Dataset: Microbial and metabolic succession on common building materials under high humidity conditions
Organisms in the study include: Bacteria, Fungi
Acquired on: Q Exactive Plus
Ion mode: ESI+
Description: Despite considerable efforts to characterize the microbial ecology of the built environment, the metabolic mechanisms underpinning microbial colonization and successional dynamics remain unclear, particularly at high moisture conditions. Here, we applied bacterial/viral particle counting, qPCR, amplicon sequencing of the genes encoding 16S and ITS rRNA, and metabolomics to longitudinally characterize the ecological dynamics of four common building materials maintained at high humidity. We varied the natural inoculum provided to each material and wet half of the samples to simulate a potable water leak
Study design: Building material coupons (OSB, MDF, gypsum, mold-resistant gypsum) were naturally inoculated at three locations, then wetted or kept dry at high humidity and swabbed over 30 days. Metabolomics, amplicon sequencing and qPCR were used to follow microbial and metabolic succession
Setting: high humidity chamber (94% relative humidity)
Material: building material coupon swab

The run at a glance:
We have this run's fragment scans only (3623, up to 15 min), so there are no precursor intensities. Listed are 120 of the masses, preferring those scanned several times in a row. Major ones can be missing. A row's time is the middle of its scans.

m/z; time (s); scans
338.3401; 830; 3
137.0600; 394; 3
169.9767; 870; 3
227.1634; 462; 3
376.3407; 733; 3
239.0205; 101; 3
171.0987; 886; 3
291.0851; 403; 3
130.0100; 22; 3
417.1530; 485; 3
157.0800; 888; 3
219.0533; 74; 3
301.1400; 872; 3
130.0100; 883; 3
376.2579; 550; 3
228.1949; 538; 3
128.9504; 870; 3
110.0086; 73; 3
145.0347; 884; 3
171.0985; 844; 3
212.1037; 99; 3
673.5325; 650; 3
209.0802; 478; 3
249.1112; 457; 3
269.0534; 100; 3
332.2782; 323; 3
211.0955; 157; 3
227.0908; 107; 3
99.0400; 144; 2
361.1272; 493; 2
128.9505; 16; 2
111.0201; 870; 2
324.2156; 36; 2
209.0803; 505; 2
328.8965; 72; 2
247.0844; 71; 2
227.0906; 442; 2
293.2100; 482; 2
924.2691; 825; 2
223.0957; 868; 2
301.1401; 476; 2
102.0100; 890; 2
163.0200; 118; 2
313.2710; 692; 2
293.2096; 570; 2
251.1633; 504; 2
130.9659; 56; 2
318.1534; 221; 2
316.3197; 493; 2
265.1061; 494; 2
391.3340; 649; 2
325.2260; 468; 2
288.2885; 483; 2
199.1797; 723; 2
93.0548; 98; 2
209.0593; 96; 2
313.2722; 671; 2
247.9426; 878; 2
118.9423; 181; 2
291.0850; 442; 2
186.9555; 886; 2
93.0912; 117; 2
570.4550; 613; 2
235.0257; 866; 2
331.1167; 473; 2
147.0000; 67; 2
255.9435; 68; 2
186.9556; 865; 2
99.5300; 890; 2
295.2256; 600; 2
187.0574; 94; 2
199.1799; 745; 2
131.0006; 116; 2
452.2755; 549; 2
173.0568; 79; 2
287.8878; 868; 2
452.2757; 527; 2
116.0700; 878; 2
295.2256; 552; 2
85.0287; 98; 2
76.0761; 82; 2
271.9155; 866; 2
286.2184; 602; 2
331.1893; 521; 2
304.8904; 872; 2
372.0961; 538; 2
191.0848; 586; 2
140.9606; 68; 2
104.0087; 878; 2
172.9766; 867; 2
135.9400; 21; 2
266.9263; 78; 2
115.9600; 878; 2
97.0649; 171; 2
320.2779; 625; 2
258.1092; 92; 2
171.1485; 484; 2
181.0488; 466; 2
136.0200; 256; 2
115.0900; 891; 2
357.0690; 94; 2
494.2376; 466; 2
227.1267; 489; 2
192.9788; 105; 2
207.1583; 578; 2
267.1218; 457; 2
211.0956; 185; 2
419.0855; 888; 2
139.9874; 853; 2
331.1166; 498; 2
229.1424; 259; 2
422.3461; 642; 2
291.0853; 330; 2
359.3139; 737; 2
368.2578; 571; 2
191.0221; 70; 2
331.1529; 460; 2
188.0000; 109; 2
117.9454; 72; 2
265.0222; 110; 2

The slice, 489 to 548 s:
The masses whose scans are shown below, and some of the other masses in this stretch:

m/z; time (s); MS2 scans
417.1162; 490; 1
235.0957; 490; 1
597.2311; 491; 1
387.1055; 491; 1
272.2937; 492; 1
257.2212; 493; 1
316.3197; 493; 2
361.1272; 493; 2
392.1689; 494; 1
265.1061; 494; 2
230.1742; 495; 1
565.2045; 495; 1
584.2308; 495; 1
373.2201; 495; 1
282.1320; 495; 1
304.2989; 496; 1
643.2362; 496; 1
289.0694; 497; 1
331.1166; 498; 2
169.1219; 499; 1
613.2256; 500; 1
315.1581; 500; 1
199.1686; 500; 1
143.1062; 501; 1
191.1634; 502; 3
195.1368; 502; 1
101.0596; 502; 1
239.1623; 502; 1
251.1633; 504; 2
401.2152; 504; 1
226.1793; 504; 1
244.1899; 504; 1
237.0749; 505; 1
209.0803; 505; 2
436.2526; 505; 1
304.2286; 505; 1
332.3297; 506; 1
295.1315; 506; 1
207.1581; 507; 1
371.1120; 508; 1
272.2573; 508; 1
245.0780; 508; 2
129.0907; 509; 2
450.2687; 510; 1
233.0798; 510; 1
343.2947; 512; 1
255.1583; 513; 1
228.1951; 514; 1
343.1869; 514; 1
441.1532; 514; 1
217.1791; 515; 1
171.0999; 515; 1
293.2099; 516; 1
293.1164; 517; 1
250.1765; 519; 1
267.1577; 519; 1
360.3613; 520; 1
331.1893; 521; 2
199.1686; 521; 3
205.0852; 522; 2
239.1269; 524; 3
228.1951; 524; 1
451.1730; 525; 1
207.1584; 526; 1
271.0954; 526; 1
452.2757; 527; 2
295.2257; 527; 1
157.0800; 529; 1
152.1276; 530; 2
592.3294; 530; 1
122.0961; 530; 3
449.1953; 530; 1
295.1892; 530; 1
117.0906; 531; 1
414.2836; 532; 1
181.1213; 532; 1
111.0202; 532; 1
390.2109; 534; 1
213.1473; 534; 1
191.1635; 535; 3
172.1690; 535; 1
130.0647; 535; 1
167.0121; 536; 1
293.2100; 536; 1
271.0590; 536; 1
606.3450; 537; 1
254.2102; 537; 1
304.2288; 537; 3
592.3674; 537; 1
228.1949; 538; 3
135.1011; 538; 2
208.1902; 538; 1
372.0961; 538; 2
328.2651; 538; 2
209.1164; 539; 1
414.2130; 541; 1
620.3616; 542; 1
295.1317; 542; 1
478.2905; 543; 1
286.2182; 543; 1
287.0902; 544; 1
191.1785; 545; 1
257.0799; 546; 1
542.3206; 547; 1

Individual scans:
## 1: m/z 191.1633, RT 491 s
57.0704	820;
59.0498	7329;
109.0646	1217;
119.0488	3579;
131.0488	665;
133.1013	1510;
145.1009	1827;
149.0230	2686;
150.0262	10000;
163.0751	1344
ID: Tentative composition C10H23O3+. Some main peaks are unassigned, so the spectrum may be mixed.

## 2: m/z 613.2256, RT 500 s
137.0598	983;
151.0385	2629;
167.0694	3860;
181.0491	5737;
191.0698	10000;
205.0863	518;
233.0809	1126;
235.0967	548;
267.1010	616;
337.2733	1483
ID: Level 3: related to the [M+H]+ ion of HDPP-syringaresinol, COc1cc(C(=O)C(CO)Oc2c(OC)cc(C3OCC4C(c5cc(OC)c(O)c(OC)c5)OCC34)cc2OC)cc(OC)c1O, with -CH2O (-30.0106 Da). (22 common, 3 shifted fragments) Formula C32H36O12, [M+H]+. The formula is firmer than the structure.
Peaks: 267.1010 C17H15O3+; 235.0967 C13H15O4+; 233.0809 C13H13O4+; 205.0863 C12H13O3+; 191.0698 C11H11O3+; 181.0491 C9H9O4+; 167.0694 C9H11O3+; 151.0385 C8H7O3+; 137.0598 C8H9O2+

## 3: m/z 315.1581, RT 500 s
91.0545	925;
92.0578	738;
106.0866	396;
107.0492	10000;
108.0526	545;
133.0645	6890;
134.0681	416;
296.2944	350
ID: Level 3: C19H22O4 | [M+H]+ | Platyphyllonol or isomer | c1cc(CCC(=O)CC(O)CCc2ccc(O)cc2)ccc1O.
Peaks: 133.0645 C9H9O+; 107.0492 C7H7O+

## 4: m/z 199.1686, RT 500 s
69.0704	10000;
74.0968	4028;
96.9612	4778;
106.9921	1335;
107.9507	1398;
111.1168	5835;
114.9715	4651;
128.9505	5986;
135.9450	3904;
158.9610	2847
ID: Ion C12H23O2+, likely [M+H]+ of C12H22O2; structure open. Some main peaks are unassigned, so the spectrum may be mixed.

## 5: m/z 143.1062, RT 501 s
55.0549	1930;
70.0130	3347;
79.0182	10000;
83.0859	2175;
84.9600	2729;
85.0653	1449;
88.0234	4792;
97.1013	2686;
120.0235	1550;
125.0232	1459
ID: Ion C8H15O2+, likely [M+H]+ of C8H14O2; structure open. Some main peaks are unassigned, so the spectrum may be mixed.

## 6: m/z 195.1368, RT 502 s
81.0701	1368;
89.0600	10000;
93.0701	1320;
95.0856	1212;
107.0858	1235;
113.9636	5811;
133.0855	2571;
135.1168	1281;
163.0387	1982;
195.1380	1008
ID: Ion C12H19O2+, likely [M+H]+ of C12H18O2; structure open.
Peaks: 195.1380 C12H19O2+ precursor; 135.1168 C10H15+ loss of C2H4O2; 107.0858 C8H11+ loss of C4H8O2; 95.0856 C7H11+; 93.0701 C7H9+; 81.0701 C6H9+

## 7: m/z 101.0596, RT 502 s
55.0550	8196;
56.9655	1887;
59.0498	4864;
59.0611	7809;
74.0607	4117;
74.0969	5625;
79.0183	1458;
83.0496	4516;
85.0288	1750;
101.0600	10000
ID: Composition C5H9O2+; not identified further. Possibly formed in the source.

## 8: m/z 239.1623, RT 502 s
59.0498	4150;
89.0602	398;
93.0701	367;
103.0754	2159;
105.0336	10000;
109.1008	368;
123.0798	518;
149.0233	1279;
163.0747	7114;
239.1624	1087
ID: Ion C14H23O3+, likely [M+H]+ of C14H22O3; structure open. This scan alone may not settle the call.
Peaks: 239.1624 C14H23O3+ precursor; 123.0798 C8H11O+; 105.0336 C7H5O+; 103.0754 C5H11O2+; 59.0498 C3H7O+

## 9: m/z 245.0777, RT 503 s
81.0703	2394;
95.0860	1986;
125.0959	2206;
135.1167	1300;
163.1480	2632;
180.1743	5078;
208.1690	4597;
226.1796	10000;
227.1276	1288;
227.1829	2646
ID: Tentative composition C12H14NaO4+. This scan alone may not settle the call. Some main peaks are unassigned, so the spectrum may be mixed.

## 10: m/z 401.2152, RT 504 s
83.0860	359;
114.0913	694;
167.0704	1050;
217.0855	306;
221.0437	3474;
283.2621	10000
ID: Composition C20H33O8+; not identified further. This scan alone may not settle the call. Some main peaks are unassigned, so the spectrum may be mixed.

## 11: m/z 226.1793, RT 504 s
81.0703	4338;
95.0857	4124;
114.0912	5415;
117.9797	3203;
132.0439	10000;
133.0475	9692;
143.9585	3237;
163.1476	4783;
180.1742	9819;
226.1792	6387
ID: Composition C13H24NO2+; not identified further.
Peaks: 226.1792 C13H24NO2+ precursor; 180.1742 C12H22N+ loss of CH2O2; 163.1476 C12H19+ loss of CH5NO2; 114.0912 C6H12NO+; 95.0857 C7H11+; 81.0703 C6H9+

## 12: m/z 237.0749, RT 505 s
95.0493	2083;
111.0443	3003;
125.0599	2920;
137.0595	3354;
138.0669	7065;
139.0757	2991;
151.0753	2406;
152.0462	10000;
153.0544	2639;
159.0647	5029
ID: Composition C12H13O5+; not identified further.
Peaks: 153.0544 C8H9O3+ loss of C4H4O2; 152.0462 C8H8O3+•; 151.0753 C9H11O2+ loss of C3H2O3; 139.0757 C8H11O2+ loss of C4H2O3; 138.0669 C8H10O2+•; 137.0595 C8H9O2+; 125.0599 C7H9O2+; 111.0443 C6H7O2+; 95.0493 C6H7O+

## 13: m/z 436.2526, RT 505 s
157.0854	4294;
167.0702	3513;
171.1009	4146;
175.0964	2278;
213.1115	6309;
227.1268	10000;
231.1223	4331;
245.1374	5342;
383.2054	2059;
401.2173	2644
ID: Tentative composition C20H38NO9+.
Peaks: 401.2173 C20H33O8+ loss of H2O + NH3; 383.2054 C20H31O7+ loss of 2 H2O + NH3; 245.1374 C12H21O5+; 231.1223 C11H19O5+; 227.1268 C12H19O4+; 213.1115 C11H17O4+; 175.0964 C8H15O4+; 171.1009 C9H15O3+; 167.0702 C9H11O3+; 157.0854 C8H13O3+

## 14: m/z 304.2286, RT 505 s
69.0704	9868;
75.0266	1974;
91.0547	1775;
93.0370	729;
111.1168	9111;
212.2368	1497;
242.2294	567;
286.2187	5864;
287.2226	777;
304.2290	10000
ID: Neutral losses: H2O to 286.2187. Low-mass fragments fit 111.1168 C8H15+, 91.0547 C7H7+, 69.0704 C5H9+. Formula candidates: C16H34NO2S+, score 0.48. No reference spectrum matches.

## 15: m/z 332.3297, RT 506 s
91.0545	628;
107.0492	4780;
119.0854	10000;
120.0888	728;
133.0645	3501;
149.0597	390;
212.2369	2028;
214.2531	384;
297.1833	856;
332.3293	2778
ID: Tentatively dodecyl-[(4-ethylphenyl)methyl]-dimethylazanium, CCCCCCCCCCCC[N+](C)(C)Cc1ccc(CC)cc1 or a related isomer (C23H42N, [M]+). Class: Benzene and substituted derivatives.
Peaks: 332.3293 C23H42N+ precursor; 212.2369 C14H30N+; 119.0854 C9H11+; 91.0545 C7H7+

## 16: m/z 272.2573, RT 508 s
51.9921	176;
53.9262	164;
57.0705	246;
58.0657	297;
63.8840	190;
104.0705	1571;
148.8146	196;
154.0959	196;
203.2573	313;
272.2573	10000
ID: Ion C16H34NO2+, likely [M+H]+ of C16H33NO2; structure open. Class: Carboxylic acids and derivatives.
Peaks: 272.2573 C16H34NO2+ precursor; 104.0705 C4H10NO2+; 58.0657 C3H8N+; 57.0705 C4H9+
Chance of each structure: 49% 2-(Dodecyldimethylammonio)acetate, CCCCCCCCCCCC[N+](C)(C)CC(=O)[O-] as [M+H]+; 8% Dodecyl methacrylate, C=C(C)C(=O)OCCCCCCCCCCCC as [M+NH4]+; 6% dodecyl 2-(dimethylamino)acetate, CCCCCCCCCCCCOC(=O)CN(C)C as [M+H]+; 37% none of these

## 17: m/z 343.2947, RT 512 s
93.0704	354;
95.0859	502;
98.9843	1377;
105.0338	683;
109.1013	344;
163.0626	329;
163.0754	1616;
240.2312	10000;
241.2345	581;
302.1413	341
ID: Composition C19H39N2O3+; not identified further. Class: Carboxylic acids and derivatives.
Peaks: 240.2312 C15H30NO+; 163.0754 C10H11O2+; 105.0338 C7H5O+; 95.0859 C7H11+

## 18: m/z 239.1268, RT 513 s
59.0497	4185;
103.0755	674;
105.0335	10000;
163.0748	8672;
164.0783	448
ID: Ion C13H19O4+, likely [M+H]+ of C13H18O4; structure open.
Peaks: 163.0748 C10H11O2+ loss of C3H8O2; 105.0335 C7H5O+; 103.0755 C5H11O2+; 59.0497 C3H7O+
Chance of each structure for C13H18O4 [M+H]+: 14% 2-[2-(2-methoxyethoxy)ethoxy]-1-phenylethanone, COCCOCCOCC(=O)c1ccccc1; 9% 1-(2-hydroxypropoxy)propan-2-yl benzoate, CC(O)COCC(C)OC(=O)c1ccccc1; 77% none of these

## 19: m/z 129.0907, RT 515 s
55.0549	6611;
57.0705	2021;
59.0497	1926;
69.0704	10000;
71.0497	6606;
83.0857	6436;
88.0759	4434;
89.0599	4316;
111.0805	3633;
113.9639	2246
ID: Ion C7H13O2+, likely [M+H]+ of C7H12O2; structure open.
Peaks: 111.0805 C7H11O+ loss of H2O; 83.0857 C6H11+ loss of CH2O2; 71.0497 C4H7O+ loss of C3H6O; 69.0704 C5H9+ loss of C2H4O2; 59.0497 C3H7O+ loss of C4H6O; 57.0705 C4H9+ loss of C3H4O2; 55.0549 C4H7+ loss of C3H6O2

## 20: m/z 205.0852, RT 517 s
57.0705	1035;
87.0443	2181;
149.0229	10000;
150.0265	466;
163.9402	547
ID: Composition C12H13O3+; not identified further.
Peaks: 149.0229 C8H5O3+ loss of C4H8; 87.0443 C4H7O2+; 57.0705 C4H9+

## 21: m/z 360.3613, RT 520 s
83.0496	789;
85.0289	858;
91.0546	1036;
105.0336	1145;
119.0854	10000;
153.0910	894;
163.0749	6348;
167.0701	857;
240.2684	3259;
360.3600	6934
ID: Ion C25H46N+, likely [M]+ of C25H46N; structure open. Class: Benzene and substituted derivatives.
Peaks: 360.3600 C25H46N+ precursor; 240.2684 C16H34N+; 119.0854 C9H11+; 91.0546 C7H7+
Chance of each structure for C25H46N [M]+: 47% (4-ethylphenyl)methyl-dimethyl-tetradecylazanium, CCCCCCCCCCCCCC[N+](C)(C)Cc1ccc(CC)cc1; 53% none of these

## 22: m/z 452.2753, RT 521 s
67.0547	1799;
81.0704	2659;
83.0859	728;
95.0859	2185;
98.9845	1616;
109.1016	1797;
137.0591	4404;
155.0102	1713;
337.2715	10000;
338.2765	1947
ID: Composition C21H43NO7P+; not identified further. Class: Glycerophospholipids.
Peaks: 155.0102 C3H8O5P+; 137.0591 C8H9O2+; 109.1016 C8H13+; 98.9845 H4O4P+; 95.0859 C7H11+; 83.0859 C6H11+; 81.0704 C6H9+; 67.0547 C5H7+

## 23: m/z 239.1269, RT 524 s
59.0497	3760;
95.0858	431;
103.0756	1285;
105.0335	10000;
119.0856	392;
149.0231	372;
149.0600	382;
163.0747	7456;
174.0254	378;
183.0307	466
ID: Ion C13H19O4+, likely [M+H]+ of C13H18O4; structure open.
Peaks: 163.0747 C10H11O2+ loss of C3H8O2; 105.0335 C7H5O+; 103.0756 C5H11O2+; 95.0858 C7H11+; 59.0497 C3H7O+
Chance of each structure for C13H18O4 [M+H]+: 14% 2-[2-(2-methoxyethoxy)ethoxy]-1-phenylethanone, COCCOCCOCC(=O)c1ccccc1; 9% 1-(2-hydroxypropoxy)propan-2-yl benzoate, CC(O)COCC(C)OC(=O)c1ccccc1; 77% none of these

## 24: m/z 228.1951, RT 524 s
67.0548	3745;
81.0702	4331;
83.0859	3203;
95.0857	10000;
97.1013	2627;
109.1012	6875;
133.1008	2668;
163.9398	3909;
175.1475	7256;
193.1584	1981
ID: Composition C13H26NO2+; not identified further. Class: Fatty Acyls.
Peaks: 193.1584 C13H21O+ loss of H2O + NH3; 175.1475 C13H19+ loss of 2 H2O + NH3; 133.1008 C10H13+; 109.1012 C8H13+; 97.1013 C7H13+; 95.0857 C7H11+; 83.0859 C6H11+; 81.0702 C6H9+; 67.0548 C5H7+

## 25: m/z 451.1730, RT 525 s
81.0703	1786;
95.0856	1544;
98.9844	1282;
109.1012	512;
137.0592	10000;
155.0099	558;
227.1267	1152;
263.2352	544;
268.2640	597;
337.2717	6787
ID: Ion C26H27O7+, likely [M+H]+ of C26H26O7; structure open. This scan alone may not settle the call.
Peaks: 227.1267 C12H19O4+; 137.0592 C8H9O2+; 109.1012 C8H13+; 95.0856 C7H11+; 81.0703 C6H9+
Chance of each structure for C26H26O7 [M+H]+: 40% COc1cc(C2Oc3cc(OCCO)c4c(c3CC2O)CCc2cc(O)ccc2-4)ccc1O; 60% none of these

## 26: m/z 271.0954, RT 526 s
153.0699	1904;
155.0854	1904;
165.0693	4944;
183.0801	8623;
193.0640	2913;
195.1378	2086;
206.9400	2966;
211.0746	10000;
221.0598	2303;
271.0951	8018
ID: Ion C16H15O4+, likely [M+H]+ of C16H14O4; structure open.
Peaks: 271.0951 C16H15O4+ precursor; 221.0598 C15H9O2+; 211.0746 C14H11O2+ loss of C2H4O2; 193.0640 C14H9O+ loss of C2H6O3; 183.0801 C13H11O+ loss of C3H4O3; 165.0693 C13H9+; 155.0854 C12H11+; 153.0699 C12H9+

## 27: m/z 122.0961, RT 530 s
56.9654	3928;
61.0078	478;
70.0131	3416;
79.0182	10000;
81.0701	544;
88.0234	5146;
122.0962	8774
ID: Composition C8H12N+; not identified further. This scan alone may not settle the call. Some main peaks are unassigned, so the spectrum may be mixed.

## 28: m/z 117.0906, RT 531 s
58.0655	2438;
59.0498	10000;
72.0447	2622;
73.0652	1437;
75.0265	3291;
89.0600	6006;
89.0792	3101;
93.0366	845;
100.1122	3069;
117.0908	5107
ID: Tentative composition C6H13O2+.
Peaks: 117.0908 C6H13O2+ precursor; 89.0600 C4H9O2+ loss of C2H4; 73.0652 C4H9O+ loss of C2H4O; 59.0498 C3H7O+ loss of C3H6O

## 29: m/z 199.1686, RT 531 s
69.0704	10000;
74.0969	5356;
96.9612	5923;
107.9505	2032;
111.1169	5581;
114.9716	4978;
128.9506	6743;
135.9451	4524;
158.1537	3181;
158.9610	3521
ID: Ion C12H23O2+, likely [M+H]+ of C12H22O2; structure open. Some main peaks are unassigned, so the spectrum may be mixed.

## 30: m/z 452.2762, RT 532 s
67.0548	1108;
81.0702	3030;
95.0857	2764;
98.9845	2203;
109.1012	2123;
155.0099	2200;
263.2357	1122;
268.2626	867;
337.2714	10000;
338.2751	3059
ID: Composition C21H43NO7P+; not identified further. Class: Glycerophospholipids.
Peaks: 268.2626 C17H34NO+; 263.2357 C18H31O+; 155.0099 C3H8O5P+; 109.1012 C8H13+; 98.9845 H4O4P+; 95.0857 C7H11+; 81.0702 C6H9+; 67.0548 C5H7+

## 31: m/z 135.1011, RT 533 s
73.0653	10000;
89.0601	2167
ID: Composition C6H15O3+; not identified further.
Peaks: 89.0601 C4H9O2+ loss of C2H6O; 73.0653 C4H9O+ loss of C2H6O2

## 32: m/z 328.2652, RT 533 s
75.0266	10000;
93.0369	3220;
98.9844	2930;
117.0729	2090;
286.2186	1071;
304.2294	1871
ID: Neutral losses: C3H6 to 286.2186. Formula candidates: C19H38NOS+, score 0.42. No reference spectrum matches.

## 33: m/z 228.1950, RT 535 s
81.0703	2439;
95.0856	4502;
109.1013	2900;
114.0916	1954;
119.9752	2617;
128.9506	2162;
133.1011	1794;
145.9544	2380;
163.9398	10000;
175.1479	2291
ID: Composition C13H26NO2+; not identified further.

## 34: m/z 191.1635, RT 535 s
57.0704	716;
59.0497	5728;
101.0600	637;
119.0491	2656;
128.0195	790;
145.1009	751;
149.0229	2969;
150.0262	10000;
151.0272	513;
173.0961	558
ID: Tentative composition C10H23O3+. Some main peaks are unassigned, so the spectrum may be mixed.

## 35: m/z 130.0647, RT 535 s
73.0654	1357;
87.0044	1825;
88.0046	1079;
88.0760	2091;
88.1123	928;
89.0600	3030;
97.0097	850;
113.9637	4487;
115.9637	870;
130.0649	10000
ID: Tentative composition C9H8N+. The call may need more than this one scan.

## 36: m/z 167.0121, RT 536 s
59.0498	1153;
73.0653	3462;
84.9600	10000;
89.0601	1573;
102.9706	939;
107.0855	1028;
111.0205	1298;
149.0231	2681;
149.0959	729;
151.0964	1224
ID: Low-mass fragments fit 59.0498 C3H7O+. Formula: undetermined. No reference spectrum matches.

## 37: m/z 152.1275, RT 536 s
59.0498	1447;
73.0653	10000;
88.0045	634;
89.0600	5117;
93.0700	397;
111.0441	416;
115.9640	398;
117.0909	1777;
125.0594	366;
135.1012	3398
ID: [M+NH4]+ of C6H14O3, probably 2-(2-Ethoxyethoxy)ethanol, CCOCCOCCO. Class: Organooxygen compounds.
Peaks: 135.1012 C6H15O3+ loss of NH3; 117.0909 C6H13O2+ loss of H2O + NH3; 89.0600 C4H9O2+; 73.0653 C4H9O+ (piece *CCOCC); 59.0498 C3H7O+
Chance of each structure for C6H14O3 [M+NH4]+: 80% 2-(2-Ethoxyethoxy)ethanol, CCOCCOCCO; 20% none of these

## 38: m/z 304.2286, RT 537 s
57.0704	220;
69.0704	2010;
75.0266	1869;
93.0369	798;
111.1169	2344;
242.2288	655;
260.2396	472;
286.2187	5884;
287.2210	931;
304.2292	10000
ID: Neutral losses: H2O to 286.2187. Formula candidates: C16H34NO2S+, score 0.75. If right, neutral C16H33NO2S, [M+H]+. If C16H34NO2S+: fragment formulas: 286.2187 C16H32NOS+, 260.2396 C15H34NS+, 111.1169 C8H15+, 93.0369 C3H9OS+, 75.0266 C3H7S+, 69.0704 C5H9+. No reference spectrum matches.

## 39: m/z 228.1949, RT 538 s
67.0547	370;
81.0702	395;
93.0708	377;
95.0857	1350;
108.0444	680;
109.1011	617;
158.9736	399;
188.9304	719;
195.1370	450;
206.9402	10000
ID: Ion C13H26NO2+, likely [M+NH4]+ of C13H22O2; structure open. Some main peaks are unassigned, so the spectrum may be mixed.

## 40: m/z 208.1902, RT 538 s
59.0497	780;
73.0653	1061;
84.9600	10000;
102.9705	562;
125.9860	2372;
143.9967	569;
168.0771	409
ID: Tentative composition C10H26NO3+. This scan alone may not settle the call. Some main peaks are unassigned, so the spectrum may be mixed.

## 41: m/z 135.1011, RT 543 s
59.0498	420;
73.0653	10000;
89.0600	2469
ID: [M+H]+ of C6H14O3, probably 2-(2-Ethoxyethoxy)ethanol, CCOCCOCCO. Class: Organooxygen compounds.
Peaks: 89.0600 C4H9O2+ loss of C2H6O; 73.0653 C4H9O+ (piece *CCOCC); 59.0498 C3H7O+ loss of C3H8O2
Chance of each structure for C6H14O3 [M+H]+: 80% 2-(2-Ethoxyethoxy)ethanol, CCOCCOCCO; 20% none of these

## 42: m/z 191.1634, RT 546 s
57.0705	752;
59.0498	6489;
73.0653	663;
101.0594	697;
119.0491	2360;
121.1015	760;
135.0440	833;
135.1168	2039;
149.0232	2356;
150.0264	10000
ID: Tentative composition C10H23O3+. Some main peaks are unassigned, so the spectrum may be mixed.

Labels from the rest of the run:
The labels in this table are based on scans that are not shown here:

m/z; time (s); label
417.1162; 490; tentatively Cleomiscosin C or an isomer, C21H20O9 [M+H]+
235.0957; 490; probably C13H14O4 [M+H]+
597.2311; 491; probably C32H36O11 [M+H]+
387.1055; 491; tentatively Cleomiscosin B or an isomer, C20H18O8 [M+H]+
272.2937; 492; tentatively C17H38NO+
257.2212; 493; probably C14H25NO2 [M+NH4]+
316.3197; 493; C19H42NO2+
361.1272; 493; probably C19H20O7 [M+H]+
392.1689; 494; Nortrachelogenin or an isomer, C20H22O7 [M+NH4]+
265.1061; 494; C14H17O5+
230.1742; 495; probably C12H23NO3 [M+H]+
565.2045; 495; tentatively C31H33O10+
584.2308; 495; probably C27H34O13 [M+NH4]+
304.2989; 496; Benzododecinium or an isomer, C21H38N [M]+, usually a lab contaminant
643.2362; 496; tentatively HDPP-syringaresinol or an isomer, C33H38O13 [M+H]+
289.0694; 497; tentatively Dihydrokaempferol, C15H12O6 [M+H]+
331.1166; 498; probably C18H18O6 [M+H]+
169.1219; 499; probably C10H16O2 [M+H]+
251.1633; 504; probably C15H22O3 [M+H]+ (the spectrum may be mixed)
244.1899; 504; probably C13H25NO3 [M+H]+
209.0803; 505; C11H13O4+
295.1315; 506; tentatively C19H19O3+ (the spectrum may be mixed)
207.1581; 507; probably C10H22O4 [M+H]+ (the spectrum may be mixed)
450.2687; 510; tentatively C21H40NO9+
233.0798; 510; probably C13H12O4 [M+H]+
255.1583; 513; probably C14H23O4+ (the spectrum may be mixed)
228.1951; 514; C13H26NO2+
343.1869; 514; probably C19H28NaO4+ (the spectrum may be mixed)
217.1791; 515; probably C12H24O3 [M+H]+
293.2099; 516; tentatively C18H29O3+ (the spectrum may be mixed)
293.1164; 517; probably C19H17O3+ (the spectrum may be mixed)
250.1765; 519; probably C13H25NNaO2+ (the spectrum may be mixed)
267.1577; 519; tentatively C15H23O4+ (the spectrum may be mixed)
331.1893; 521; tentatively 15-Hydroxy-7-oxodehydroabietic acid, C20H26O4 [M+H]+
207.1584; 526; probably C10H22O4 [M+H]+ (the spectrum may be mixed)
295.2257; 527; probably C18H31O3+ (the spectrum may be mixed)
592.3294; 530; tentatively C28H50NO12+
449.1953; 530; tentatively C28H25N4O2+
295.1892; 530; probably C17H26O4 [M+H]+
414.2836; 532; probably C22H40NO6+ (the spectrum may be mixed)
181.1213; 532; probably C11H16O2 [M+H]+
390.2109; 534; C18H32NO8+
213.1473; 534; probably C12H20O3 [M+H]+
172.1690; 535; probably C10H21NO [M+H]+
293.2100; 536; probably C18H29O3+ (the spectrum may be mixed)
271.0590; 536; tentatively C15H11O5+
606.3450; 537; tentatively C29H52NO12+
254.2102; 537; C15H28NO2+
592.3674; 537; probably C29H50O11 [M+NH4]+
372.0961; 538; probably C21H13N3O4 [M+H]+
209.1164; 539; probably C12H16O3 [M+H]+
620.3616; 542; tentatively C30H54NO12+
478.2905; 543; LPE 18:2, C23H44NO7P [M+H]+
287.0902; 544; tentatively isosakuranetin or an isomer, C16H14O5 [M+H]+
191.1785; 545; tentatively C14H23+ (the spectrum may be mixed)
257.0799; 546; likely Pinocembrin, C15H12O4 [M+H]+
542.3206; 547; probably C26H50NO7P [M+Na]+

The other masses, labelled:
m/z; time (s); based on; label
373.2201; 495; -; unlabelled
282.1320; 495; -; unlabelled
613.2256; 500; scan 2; probably C32H36O12 [M+H]+
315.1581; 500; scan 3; tentatively Platyphyllonol or an isomer, C19H22O4 [M+H]+
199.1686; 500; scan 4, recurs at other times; probably C12H22O2 [M+H]+ (the spectrum may be mixed) (perhaps background, or a peak's tail)
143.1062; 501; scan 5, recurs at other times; probably C8H14O2 [M+H]+ (the spectrum may be mixed) (perhaps background, or a peak's tail)
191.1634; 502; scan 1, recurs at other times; tentatively C10H23O3+ (the spectrum may be mixed) (perhaps background, or a peak's tail)
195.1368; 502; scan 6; probably C12H18O2 [M+H]+
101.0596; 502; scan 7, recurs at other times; probably C5H9O2+ (perhaps background, or a peak's tail)
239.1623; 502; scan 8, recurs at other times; probably C14H22O3 [M+H]+ (perhaps background, or a peak's tail)
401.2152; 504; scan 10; probably C20H33O8+ (the spectrum may be mixed)
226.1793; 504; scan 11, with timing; probably [M+H-H2O]+ of the molecule that gives 244.1899 (C13H25NO3)
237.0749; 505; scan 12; C12H13O5+
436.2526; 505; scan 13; tentatively C20H38NO9+
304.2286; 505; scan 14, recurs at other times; unlabelled (perhaps background, or a peak's tail)
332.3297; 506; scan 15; tentatively dodecyl-[(4-ethylphenyl)methyl]-dimethylazanium or an isomer, C23H42N [M]+, usually a lab contaminant
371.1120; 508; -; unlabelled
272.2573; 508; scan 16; probably C16H33NO2 [M+H]+
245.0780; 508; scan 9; tentatively C12H14NaO4+ (the spectrum may be mixed)
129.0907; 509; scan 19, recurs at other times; probably C7H12O2 [M+H]+ (perhaps background, or a peak's tail)
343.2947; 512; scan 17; C19H39N2O3+
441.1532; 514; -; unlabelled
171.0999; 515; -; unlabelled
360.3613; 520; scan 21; probably C25H46N [M]+
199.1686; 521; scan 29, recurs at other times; probably C12H22O2 [M+H]+ (the spectrum may be mixed) (perhaps background, or a peak's tail)
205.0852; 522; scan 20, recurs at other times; C12H13O3+ (perhaps background, or a peak's tail)
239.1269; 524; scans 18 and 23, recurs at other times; probably C13H18O4 [M+H]+ (perhaps background, or a peak's tail)
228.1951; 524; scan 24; C13H26NO2+
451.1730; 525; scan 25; probably C26H26O7 [M+H]+
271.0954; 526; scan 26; probably C16H14O4 [M+H]+
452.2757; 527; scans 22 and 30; C21H43NO7P+
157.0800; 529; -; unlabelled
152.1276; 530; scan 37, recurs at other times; likely 2-(2-Ethoxyethoxy)ethanol, C6H14O3 [M+NH4]+, usually a lab contaminant (perhaps background, or a peak's tail)
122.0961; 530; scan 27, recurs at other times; probably C8H12N+ (the spectrum may be mixed) (perhaps background, or a peak's tail)
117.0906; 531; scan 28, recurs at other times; tentatively C6H13O2+ (perhaps background, or a peak's tail)
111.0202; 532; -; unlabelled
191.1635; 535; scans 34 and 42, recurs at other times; tentatively C10H23O3+ (the spectrum may be mixed) (perhaps background, or a peak's tail)
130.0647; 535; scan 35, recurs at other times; tentatively C9H8N+ (perhaps background, or a peak's tail)
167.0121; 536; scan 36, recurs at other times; unlabelled (perhaps background, or a peak's tail)
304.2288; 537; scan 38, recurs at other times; unlabelled (perhaps background, or a peak's tail)
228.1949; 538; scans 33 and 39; probably C13H22O2 [M+NH4]+ (the spectrum may be mixed)
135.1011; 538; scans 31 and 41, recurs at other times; likely 2-(2-Ethoxyethoxy)ethanol, C6H14O3 [M+H]+, usually a lab contaminant (perhaps background, or a peak's tail)
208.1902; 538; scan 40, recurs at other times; tentatively C10H26NO3+ (the spectrum may be mixed) (perhaps background, or a peak's tail)
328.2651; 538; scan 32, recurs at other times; unlabelled (perhaps background, or a peak's tail)
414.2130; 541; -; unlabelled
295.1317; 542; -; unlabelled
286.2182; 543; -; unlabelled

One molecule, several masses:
- At 504 s, 2 masses probably come from one molecule, C13H25NO3: 244.1899 [M+H]+ and 226.1793 [M+H-H2O]+.